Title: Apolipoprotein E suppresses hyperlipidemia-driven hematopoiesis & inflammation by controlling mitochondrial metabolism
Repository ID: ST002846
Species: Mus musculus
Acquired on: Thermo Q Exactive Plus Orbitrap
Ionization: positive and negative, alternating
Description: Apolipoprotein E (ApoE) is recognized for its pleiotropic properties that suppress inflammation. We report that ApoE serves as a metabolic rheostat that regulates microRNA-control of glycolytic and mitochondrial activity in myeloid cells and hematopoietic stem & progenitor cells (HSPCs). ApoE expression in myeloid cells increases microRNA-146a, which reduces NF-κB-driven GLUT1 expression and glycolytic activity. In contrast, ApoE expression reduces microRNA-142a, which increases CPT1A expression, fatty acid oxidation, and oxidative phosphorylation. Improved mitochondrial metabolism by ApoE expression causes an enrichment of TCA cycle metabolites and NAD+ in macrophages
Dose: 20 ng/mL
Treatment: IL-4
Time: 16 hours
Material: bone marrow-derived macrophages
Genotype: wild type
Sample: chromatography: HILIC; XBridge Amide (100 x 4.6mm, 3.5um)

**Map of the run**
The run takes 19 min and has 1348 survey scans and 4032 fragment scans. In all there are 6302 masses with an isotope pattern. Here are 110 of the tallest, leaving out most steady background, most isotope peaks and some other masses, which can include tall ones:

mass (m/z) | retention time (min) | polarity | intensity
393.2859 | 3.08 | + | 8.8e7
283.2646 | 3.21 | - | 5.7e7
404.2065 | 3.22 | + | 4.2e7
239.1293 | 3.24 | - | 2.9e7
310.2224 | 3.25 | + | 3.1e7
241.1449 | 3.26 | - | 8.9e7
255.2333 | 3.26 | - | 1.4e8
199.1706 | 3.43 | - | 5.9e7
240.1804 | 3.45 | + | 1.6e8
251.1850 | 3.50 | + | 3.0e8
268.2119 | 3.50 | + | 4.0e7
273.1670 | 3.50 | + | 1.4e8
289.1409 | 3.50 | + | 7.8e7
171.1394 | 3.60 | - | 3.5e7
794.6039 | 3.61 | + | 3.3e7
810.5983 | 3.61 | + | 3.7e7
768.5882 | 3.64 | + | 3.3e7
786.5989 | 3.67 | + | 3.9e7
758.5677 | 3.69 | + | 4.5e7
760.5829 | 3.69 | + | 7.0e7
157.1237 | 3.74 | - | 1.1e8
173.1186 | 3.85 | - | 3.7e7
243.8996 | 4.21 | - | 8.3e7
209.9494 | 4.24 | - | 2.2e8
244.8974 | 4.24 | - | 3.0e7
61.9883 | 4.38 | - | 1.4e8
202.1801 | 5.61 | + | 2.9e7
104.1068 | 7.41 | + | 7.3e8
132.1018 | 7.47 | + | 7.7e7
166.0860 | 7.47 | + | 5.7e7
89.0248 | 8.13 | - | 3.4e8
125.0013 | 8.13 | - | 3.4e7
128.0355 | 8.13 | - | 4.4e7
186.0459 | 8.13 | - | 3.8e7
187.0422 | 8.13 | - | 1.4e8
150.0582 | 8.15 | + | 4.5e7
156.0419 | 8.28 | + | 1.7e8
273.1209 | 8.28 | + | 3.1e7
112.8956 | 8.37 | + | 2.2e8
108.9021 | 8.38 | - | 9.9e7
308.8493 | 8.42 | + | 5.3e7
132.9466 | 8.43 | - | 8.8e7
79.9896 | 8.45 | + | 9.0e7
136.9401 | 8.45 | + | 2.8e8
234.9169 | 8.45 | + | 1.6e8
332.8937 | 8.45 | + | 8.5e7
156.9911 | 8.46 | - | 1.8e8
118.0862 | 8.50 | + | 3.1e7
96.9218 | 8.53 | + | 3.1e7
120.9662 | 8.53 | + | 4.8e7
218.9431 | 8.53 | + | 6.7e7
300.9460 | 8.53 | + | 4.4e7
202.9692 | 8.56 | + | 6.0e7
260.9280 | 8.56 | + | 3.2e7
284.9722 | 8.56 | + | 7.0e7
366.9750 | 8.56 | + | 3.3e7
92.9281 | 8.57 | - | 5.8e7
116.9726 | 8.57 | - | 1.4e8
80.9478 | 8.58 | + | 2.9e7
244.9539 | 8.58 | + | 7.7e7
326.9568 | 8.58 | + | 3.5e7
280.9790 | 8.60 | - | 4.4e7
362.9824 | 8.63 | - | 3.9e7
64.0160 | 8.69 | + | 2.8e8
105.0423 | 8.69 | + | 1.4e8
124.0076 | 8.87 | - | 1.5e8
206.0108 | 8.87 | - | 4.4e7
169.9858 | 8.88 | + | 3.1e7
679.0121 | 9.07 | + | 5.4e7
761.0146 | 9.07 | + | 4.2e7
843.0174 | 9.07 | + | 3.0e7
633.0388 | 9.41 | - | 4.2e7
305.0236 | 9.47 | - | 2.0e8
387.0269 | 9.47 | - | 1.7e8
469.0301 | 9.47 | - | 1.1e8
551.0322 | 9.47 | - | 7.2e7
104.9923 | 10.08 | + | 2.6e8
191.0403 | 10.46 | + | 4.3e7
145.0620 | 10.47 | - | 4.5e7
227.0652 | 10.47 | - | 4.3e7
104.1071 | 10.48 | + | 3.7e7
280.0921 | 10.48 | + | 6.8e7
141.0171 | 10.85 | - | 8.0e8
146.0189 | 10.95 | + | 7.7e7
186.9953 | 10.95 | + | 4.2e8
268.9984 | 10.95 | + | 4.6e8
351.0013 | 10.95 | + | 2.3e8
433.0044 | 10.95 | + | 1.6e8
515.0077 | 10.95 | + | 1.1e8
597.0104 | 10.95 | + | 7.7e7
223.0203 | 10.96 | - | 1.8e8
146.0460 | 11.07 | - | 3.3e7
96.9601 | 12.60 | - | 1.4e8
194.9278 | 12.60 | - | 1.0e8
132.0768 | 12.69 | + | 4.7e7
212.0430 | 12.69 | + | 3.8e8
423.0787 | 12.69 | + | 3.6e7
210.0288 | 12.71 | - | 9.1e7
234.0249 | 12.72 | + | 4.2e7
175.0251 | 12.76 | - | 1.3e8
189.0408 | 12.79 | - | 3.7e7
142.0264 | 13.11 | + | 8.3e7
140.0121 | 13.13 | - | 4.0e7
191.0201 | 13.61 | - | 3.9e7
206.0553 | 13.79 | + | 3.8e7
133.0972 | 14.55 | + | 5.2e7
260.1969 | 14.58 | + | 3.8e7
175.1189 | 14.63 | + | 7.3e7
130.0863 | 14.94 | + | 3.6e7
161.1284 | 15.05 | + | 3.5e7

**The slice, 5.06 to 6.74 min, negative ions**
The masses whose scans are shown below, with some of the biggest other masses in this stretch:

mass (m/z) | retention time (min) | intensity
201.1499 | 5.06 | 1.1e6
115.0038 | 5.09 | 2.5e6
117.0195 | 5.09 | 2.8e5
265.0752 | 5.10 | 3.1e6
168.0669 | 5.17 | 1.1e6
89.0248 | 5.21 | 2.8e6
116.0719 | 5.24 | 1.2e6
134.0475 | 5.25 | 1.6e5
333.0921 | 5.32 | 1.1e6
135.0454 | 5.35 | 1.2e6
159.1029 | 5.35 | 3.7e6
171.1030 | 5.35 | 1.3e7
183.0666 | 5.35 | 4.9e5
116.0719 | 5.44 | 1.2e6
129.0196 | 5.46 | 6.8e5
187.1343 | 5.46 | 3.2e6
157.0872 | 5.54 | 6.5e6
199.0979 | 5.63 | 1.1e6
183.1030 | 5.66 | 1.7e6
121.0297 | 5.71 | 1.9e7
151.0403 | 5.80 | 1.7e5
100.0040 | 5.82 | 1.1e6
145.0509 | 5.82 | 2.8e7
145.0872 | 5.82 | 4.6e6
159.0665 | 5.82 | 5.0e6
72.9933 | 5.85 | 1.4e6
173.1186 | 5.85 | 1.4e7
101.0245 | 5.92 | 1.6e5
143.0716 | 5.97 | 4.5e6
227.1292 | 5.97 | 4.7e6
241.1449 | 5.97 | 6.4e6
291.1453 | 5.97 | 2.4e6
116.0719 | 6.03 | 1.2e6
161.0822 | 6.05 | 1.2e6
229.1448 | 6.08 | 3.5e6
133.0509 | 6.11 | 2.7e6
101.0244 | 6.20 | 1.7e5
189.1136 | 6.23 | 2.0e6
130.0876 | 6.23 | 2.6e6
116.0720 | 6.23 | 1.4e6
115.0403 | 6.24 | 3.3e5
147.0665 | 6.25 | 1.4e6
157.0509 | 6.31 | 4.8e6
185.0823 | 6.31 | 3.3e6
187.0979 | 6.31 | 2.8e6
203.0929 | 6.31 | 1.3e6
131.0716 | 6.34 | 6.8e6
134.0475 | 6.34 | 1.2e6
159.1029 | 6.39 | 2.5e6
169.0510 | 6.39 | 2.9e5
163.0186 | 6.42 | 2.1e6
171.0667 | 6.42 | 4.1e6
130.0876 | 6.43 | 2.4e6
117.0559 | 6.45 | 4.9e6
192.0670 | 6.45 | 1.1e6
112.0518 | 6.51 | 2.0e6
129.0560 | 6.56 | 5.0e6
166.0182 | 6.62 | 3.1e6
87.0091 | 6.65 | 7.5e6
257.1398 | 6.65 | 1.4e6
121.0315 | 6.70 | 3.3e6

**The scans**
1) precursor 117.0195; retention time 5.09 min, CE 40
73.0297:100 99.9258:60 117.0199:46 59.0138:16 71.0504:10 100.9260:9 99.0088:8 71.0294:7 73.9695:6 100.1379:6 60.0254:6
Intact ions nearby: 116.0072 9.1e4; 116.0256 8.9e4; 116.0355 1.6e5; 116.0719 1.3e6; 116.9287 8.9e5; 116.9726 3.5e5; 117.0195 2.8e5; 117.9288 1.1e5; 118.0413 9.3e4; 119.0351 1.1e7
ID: The ion is C4H5O4-.
Peak formulas, by exact mass:
59.0138 C2H3O2- loss of C2H2O2
73.0297 C3H5O2- loss of CO2
99.0088 C4H3O3- loss of H2O
117.0199 C4H5O4- (precursor)

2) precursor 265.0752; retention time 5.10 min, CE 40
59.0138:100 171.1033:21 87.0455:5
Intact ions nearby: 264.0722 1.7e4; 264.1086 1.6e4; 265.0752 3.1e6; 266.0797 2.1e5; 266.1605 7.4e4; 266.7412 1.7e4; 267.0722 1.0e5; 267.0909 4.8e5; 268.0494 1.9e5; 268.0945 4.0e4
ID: Formula C10H18O6S ([M-H]-), rings plus double bonds: 2. No structure assigned.
Peak formulas, by exact mass:
59.0138 C2H3O2-
87.0455 C4H7O2- loss of C6H10O4S
171.1033 C9H15O3- loss of CH2O3S

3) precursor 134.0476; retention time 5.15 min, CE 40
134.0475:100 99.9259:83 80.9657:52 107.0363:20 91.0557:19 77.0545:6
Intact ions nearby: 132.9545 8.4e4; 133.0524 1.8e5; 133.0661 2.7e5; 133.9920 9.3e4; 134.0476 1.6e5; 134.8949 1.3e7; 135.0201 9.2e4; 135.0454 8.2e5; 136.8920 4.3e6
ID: Tentative composition C5H4N5-. Some main peaks are unassigned, so the spectrum may be mixed.

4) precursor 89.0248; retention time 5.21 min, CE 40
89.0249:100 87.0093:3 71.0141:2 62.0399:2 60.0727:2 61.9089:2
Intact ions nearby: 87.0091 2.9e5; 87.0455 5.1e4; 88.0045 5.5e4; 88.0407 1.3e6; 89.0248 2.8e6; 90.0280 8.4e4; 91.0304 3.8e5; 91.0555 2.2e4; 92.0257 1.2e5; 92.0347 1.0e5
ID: C3H5O3-; most likely C3H6O3 as [M-H]-. No structure assigned.

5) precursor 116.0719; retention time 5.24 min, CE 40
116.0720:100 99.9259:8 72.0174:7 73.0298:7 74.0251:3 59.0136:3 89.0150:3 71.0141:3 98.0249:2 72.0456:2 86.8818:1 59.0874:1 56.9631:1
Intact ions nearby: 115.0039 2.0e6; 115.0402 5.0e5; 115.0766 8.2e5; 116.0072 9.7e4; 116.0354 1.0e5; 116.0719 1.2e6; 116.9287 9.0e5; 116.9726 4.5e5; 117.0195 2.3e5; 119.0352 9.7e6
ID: The ion is C5H10NO2-.

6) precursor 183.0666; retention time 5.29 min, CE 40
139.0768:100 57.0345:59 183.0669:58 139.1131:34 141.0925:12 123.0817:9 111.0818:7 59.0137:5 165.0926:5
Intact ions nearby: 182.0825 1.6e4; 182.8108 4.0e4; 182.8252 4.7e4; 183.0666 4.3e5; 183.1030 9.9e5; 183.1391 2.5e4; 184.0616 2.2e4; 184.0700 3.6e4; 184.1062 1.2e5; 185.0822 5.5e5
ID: The ion is C9H11O4-.
Peak formulas, by exact mass:
57.0345 C3H5O- loss of C6H6O3
59.0137 C2H3O2- loss of C7H8O2
111.0818 C7H11O- loss of C2O3
139.0768 C8H11O2- loss of CO2
183.0669 C9H11O4- (precursor)

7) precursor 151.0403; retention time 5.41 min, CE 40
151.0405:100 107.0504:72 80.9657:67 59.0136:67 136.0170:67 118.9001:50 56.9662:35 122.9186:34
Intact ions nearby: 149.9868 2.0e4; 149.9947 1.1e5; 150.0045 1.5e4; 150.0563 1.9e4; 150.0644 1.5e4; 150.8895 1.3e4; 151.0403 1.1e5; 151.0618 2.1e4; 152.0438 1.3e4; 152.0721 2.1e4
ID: C8H7O3-; most likely C8H8O3 as [M-H]-. No structure assigned. A better scan would help confirm this.
Peak formulas, by exact mass:
59.0136 C2H3O2- loss of C6H4O
107.0504 C7H7O- loss of CO2
136.0170 C7H4O3-•
151.0405 C8H7O3- (precursor)
Chance of each structure for C8H8O3 [M-H]-:
2-Hydroxyphenylacetic acid, O=C(O)Cc1ccccc1O (0.32)
3,3a,7,7a-tetrahydro-1-benzofuran-2,4-dione, O=C1CC2C(=O)C=CCC2O1 (0.05)
4-hydroxyphenylacetic acid, O=C(O)Cc1ccc(O)cc1 (0.03)
not listed (0.60)

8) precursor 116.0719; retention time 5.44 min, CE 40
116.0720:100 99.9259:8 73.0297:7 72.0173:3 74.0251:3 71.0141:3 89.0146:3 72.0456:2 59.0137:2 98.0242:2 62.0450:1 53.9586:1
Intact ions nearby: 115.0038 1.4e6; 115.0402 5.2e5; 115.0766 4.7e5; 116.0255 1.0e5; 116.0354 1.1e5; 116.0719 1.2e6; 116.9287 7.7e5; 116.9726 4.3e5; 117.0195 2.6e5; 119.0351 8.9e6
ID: The ion is C5H10NO2-.

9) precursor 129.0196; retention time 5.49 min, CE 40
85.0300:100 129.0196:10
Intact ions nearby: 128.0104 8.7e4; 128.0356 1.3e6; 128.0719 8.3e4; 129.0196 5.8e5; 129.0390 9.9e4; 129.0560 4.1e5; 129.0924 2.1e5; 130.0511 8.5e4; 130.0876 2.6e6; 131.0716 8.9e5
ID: C5H5O4-; most likely C5H6O4 as [M-H]-. No structure assigned.
Peak formulas, by exact mass:
85.0300 C4H5O2- loss of CO2
129.0196 C5H5O4- (precursor)
Chance of each structure for C5H6O4 [M-H]-:
Itaconic acid, C=C(CC(=O)O)C(=O)O (0.20)
3-hydroxy-4-oxopent-2-enoic acid, CC(=O)C(O)=CC(=O)O (0.04)
not listed (0.76)

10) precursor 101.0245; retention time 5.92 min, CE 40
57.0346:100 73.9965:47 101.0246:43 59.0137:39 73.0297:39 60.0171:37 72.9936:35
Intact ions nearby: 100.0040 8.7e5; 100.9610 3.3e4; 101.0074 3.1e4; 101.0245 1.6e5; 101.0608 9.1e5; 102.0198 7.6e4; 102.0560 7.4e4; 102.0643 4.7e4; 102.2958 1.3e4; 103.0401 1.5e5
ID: The ion is C4H5O3-.
Peak formulas, by exact mass:
57.0346 C3H5O- loss of CO2
59.0137 C2H3O2- loss of C2H2O
72.9936 C2HO3- loss of C2H4
73.0297 C3H5O2- loss of CO
101.0246 C4H5O3- (precursor)

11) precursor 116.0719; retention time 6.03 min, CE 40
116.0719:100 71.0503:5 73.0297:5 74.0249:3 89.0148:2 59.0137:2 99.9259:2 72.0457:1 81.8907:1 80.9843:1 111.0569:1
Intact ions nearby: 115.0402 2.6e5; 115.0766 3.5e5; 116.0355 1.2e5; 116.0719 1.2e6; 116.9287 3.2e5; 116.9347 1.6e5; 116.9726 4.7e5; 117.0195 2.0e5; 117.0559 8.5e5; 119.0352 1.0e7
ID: The ion is C5H10NO2-.
Peak formulas, by exact mass:
59.0137 C2H3O2- loss of C3H7N
71.0503 C4H7O- loss of CH3NO
72.0457 C3H6NO- loss of C2H4O
73.0297 C3H5O2- loss of C2H5N
74.0249 C2H4NO2- loss of C3H6
116.0719 C5H10NO2- (precursor)

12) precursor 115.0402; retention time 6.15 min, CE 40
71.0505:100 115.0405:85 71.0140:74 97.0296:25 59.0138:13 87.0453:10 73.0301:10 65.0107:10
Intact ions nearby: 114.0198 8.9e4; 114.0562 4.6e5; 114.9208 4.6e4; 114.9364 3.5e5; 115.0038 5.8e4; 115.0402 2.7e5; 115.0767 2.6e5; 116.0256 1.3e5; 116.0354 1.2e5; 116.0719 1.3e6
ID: C5H7O3-; most likely C5H8O3 as [M-H]-. No structure assigned.
Peak formulas, by exact mass:
59.0138 C2H3O2- loss of C3H4O
71.0140 C3H3O2- loss of C2H4O
71.0505 C4H7O- loss of CO2
73.0301 C3H5O2- loss of C2H2O
87.0453 C4H7O2- loss of CO
97.0296 C5H5O2- loss of H2O
115.0405 C5H7O3- (precursor)
Chance of each structure for C5H8O3 [M-H]-:
5-oxopentanoate, O=CCCCC(=O)O (0.17)
not listed (0.83)

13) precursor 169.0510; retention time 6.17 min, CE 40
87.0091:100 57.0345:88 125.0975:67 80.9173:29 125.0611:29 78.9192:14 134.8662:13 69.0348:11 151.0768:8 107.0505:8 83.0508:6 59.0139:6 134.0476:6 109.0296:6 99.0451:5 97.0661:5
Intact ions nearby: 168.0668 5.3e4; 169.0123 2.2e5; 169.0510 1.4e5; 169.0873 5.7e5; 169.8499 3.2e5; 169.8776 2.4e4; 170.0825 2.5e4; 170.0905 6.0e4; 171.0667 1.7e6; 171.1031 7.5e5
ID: The ion is C8H9O4-.
Peak formulas, by exact mass:
57.0345 C3H5O- loss of C5H4O3
59.0139 C2H3O2- loss of C6H6O2
69.0348 C4H5O- loss of C4H4O3
83.0508 C5H7O- loss of C3H2O3
87.0091 C3H3O3- loss of C5H6O
97.0661 C6H9O- loss of C2O3
99.0451 C5H7O2- loss of C3H2O2
107.0505 C7H7O- loss of CH2O3
109.0296 C6H5O2- loss of C2H4O2
125.0611 C7H9O2- loss of CO2

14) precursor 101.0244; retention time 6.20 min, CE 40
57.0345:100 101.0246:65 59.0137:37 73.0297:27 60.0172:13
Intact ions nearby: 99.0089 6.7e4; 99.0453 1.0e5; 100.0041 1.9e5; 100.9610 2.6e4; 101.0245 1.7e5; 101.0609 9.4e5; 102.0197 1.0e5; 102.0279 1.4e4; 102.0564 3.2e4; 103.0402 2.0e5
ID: The ion is C4H5O3-.
Peak formulas, by exact mass:
57.0345 C3H5O- loss of CO2
59.0137 C2H3O2- loss of C2H2O
73.0297 C3H5O2- loss of CO
101.0246 C4H5O3- (precursor)

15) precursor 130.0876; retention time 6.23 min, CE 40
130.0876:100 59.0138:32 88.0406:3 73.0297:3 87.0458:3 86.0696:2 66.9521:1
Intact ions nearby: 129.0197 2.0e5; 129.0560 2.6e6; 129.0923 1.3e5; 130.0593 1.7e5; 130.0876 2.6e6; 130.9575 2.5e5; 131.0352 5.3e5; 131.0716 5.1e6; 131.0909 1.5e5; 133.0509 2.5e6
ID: C6H12NO2-; most likely C6H13NO2 as [M-H]-. No structure assigned.
Peak formulas, by exact mass:
59.0138 C2H3O2- loss of C4H9N
73.0297 C3H5O2- loss of C3H7N
87.0458 C4H7O2- loss of C2H5N
88.0406 C3H6NO2- loss of C3H6
130.0876 C6H12NO2- (precursor)
Chance of each structure for C6H13NO2 [M-H]-:
Leucine, CC(C)CC(N)C(=O)O (0.14)
beta-Homovaline, CC(C)C(N)CC(=O)O (0.04)
3-(propan-2-ylamino)propanoic acid, CC(C)NCCC(=O)O (0.04)
not listed (0.78)

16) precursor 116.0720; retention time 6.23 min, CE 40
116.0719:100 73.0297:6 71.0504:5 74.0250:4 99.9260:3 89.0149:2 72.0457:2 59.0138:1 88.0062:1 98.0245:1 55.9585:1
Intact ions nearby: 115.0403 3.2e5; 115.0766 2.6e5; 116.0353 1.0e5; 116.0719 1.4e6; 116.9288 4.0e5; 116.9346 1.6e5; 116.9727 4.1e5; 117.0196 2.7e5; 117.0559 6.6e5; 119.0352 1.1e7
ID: The ion is C5H10NO2-.
Peak formulas, by exact mass:
59.0138 C2H3O2- loss of C3H7N
71.0504 C4H7O- loss of CH3NO
72.0457 C3H6NO- loss of C2H4O
73.0297 C3H5O2- loss of C2H5N
74.0250 C2H4NO2- loss of C3H6
116.0719 C5H10NO2- (precursor)

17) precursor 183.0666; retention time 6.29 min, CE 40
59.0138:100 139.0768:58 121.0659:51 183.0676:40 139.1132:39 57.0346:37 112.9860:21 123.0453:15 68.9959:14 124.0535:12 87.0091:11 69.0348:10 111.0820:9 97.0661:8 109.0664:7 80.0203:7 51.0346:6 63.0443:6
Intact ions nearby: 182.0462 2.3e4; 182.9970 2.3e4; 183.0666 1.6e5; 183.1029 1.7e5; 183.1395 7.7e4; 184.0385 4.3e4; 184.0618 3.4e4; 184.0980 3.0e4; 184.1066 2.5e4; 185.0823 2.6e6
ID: The ion is C9H11O4-.
Peak formulas, by exact mass:
57.0346 C3H5O- loss of C6H6O3
59.0138 C2H3O2- loss of C7H8O2
63.0443 C2H7O2- loss of C7H4O2
69.0348 C4H5O- loss of C5H6O3
87.0091 C3H3O3- loss of C6H8O
97.0661 C6H9O- loss of C3H2O3
109.0664 C7H9O- loss of C2H2O3
111.0820 C7H11O- loss of C2O3
121.0659 C8H9O- loss of CH2O3
123.0453 C7H7O2- loss of C2H4O2
124.0535 C7H8O2-•
139.0768 C8H11O2- loss of CO2
183.0676 C9H11O4- (precursor)

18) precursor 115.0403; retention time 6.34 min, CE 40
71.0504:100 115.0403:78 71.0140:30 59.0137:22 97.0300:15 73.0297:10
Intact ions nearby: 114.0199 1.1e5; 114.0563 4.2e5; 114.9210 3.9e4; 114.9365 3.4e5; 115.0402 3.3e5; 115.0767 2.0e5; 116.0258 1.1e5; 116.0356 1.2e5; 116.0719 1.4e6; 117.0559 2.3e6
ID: C5H7O3-; most likely C5H8O3 as [M-H]-. No structure assigned.
Peak formulas, by exact mass:
59.0137 C2H3O2- loss of C3H4O
71.0140 C3H3O2- loss of C2H4O
71.0504 C4H7O- loss of CO2
73.0297 C3H5O2- loss of C2H2O
97.0300 C5H5O2- loss of H2O
115.0403 C5H7O3- (precursor)
Chance of each structure for C5H8O3 [M-H]-:
5-oxopentanoate, O=CCCCC(=O)O (0.17)
not listed (0.83)

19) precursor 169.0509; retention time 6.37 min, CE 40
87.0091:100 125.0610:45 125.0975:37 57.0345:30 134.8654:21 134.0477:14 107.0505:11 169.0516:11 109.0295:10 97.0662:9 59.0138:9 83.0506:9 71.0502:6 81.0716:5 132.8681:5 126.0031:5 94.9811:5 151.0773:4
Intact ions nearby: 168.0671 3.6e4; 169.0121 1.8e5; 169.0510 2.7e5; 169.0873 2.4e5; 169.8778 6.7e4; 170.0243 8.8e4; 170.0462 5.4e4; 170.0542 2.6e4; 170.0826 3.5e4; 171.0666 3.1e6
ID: The ion is C8H9O4-.
Peak formulas, by exact mass:
57.0345 C3H5O- loss of C5H4O3
59.0138 C2H3O2- loss of C6H6O2
71.0502 C4H7O- loss of C4H2O3
81.0716 C6H9- loss of C2O4
83.0506 C5H7O- loss of C3H2O3
87.0091 C3H3O3- loss of C5H6O
97.0662 C6H9O- loss of C2O3
107.0505 C7H7O- loss of CH2O3
109.0295 C6H5O2- loss of C2H4O2
125.0610 C7H9O2- loss of CO2
169.0516 C8H9O4- (precursor)

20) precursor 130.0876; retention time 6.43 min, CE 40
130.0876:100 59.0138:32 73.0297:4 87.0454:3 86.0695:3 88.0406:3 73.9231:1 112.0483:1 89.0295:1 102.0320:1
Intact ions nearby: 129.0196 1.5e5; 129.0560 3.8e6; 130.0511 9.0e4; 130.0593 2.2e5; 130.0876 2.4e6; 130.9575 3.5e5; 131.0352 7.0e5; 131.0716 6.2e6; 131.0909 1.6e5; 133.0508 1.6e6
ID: C6H12NO2-; most likely C6H13NO2 as [M-H]-. No structure assigned.
Peak formulas, by exact mass:
59.0138 C2H3O2- loss of C4H9N
73.0297 C3H5O2- loss of C3H7N
87.0454 C4H7O2- loss of C2H5N
88.0406 C3H6NO2- loss of C3H6
130.0876 C6H12NO2- (precursor)
Chance of each structure for C6H13NO2 [M-H]-:
Leucine, CC(C)CC(N)C(=O)O (0.14)
beta-Homovaline, CC(C)C(N)CC(=O)O (0.04)
3-(propan-2-ylamino)propanoic acid, CC(C)NCCC(=O)O (0.04)
not listed (0.78)

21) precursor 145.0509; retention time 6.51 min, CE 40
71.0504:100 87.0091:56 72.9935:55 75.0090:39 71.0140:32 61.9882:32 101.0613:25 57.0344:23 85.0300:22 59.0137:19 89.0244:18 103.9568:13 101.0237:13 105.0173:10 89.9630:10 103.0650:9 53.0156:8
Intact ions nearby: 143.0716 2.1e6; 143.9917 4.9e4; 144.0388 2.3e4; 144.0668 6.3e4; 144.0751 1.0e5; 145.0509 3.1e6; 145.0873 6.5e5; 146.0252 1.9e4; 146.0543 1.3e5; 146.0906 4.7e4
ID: The ion is C6H9O4-.
Peak formulas, by exact mass:
57.0344 C3H5O- loss of C3H4O3
59.0137 C2H3O2- loss of C4H6O2
71.0140 C3H3O2- loss of C3H6O2
71.0504 C4H7O- loss of C2H2O3
72.9935 C2HO3- loss of C4H8O
75.0090 C2H3O3- loss of C4H6O
85.0300 C4H5O2- loss of C2H4O2
87.0091 C3H3O3- loss of C3H6O
89.0244 C3H5O3- loss of C3H4O
101.0237 C4H5O3- loss of C2H4O
101.0613 C5H9O2- loss of CO2

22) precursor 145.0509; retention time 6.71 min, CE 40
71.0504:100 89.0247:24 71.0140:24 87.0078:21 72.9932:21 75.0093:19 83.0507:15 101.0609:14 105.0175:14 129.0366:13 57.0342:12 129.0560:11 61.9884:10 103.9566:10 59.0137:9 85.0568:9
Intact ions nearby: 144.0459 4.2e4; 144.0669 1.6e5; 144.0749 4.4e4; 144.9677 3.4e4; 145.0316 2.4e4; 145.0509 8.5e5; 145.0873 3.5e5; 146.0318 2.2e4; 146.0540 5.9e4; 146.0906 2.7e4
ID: The ion is C6H9O4-.
Peak formulas, by exact mass:
57.0342 C3H5O- loss of C3H4O3
59.0137 C2H3O2- loss of C4H6O2
71.0140 C3H3O2- loss of C3H6O2
71.0504 C4H7O- loss of C2H2O3
72.9932 C2HO3- loss of C4H8O
75.0093 C2H3O3- loss of C4H6O
83.0507 C5H7O- loss of CH2O3
89.0247 C3H5O3- loss of C3H4O
101.0609 C5H9O2- loss of CO2

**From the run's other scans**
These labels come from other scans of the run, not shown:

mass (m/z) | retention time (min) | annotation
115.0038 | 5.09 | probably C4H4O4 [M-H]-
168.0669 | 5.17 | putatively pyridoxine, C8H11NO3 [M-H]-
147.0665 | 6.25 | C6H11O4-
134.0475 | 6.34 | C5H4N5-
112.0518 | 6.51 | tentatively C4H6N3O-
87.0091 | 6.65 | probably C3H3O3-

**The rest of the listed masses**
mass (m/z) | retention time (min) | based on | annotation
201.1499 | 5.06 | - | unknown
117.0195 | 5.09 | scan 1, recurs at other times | C4H5O4- (perhaps background, or a peak's tail)
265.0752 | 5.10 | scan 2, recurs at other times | probably C10H18O6S [M-H]- (perhaps background, or a peak's tail)
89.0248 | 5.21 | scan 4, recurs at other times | probably C3H6O3 [M-H]- (perhaps background, or a peak's tail)
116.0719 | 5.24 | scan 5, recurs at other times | probably C5H10NO2- (perhaps background, or a peak's tail)
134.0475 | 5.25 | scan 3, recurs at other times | tentatively C5H4N5- (the spectrum may be mixed) (perhaps background, or a peak's tail)
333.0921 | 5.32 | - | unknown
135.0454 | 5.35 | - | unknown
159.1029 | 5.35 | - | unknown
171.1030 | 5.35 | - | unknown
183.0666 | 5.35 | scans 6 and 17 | C9H11O4-
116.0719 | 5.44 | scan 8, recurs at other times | probably C5H10NO2- (perhaps background, or a peak's tail)
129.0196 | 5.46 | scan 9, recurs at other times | probably C5H6O4 [M-H]- (perhaps background, or a peak's tail)
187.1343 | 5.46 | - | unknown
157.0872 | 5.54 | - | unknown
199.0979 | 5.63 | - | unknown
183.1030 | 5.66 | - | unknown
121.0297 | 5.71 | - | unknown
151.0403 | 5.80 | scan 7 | probably C8H8O3 [M-H]-
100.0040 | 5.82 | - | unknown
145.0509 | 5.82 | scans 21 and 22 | C6H9O4-
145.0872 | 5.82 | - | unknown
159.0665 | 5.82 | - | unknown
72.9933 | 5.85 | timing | probably an in-source fragment of the molecule that gives 145.0509 (C6H9O4-)
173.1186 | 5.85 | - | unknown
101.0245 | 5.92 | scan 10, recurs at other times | C4H5O3- (perhaps background, or a peak's tail)
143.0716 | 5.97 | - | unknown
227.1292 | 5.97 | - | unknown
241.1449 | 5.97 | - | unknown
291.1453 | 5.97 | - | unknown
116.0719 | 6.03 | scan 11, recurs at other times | C5H10NO2- (perhaps background, or a peak's tail)
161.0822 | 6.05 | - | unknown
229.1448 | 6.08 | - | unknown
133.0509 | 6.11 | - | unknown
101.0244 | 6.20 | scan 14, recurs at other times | C4H5O3- (perhaps background, or a peak's tail)
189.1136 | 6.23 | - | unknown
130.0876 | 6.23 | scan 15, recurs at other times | probably C6H13NO2 [M-H]- (perhaps background, or a peak's tail)
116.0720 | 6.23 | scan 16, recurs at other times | C5H10NO2- (perhaps background, or a peak's tail)
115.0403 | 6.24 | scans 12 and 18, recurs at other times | probably C5H8O3 [M-H]- (perhaps background, or a peak's tail)
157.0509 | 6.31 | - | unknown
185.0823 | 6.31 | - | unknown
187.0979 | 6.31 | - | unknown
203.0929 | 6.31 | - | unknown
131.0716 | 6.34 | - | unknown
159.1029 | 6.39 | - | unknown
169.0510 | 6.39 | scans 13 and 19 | C8H9O4-
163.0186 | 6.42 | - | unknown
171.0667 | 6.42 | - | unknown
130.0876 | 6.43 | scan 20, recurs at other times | probably C6H13NO2 [M-H]- (perhaps background, or a peak's tail)
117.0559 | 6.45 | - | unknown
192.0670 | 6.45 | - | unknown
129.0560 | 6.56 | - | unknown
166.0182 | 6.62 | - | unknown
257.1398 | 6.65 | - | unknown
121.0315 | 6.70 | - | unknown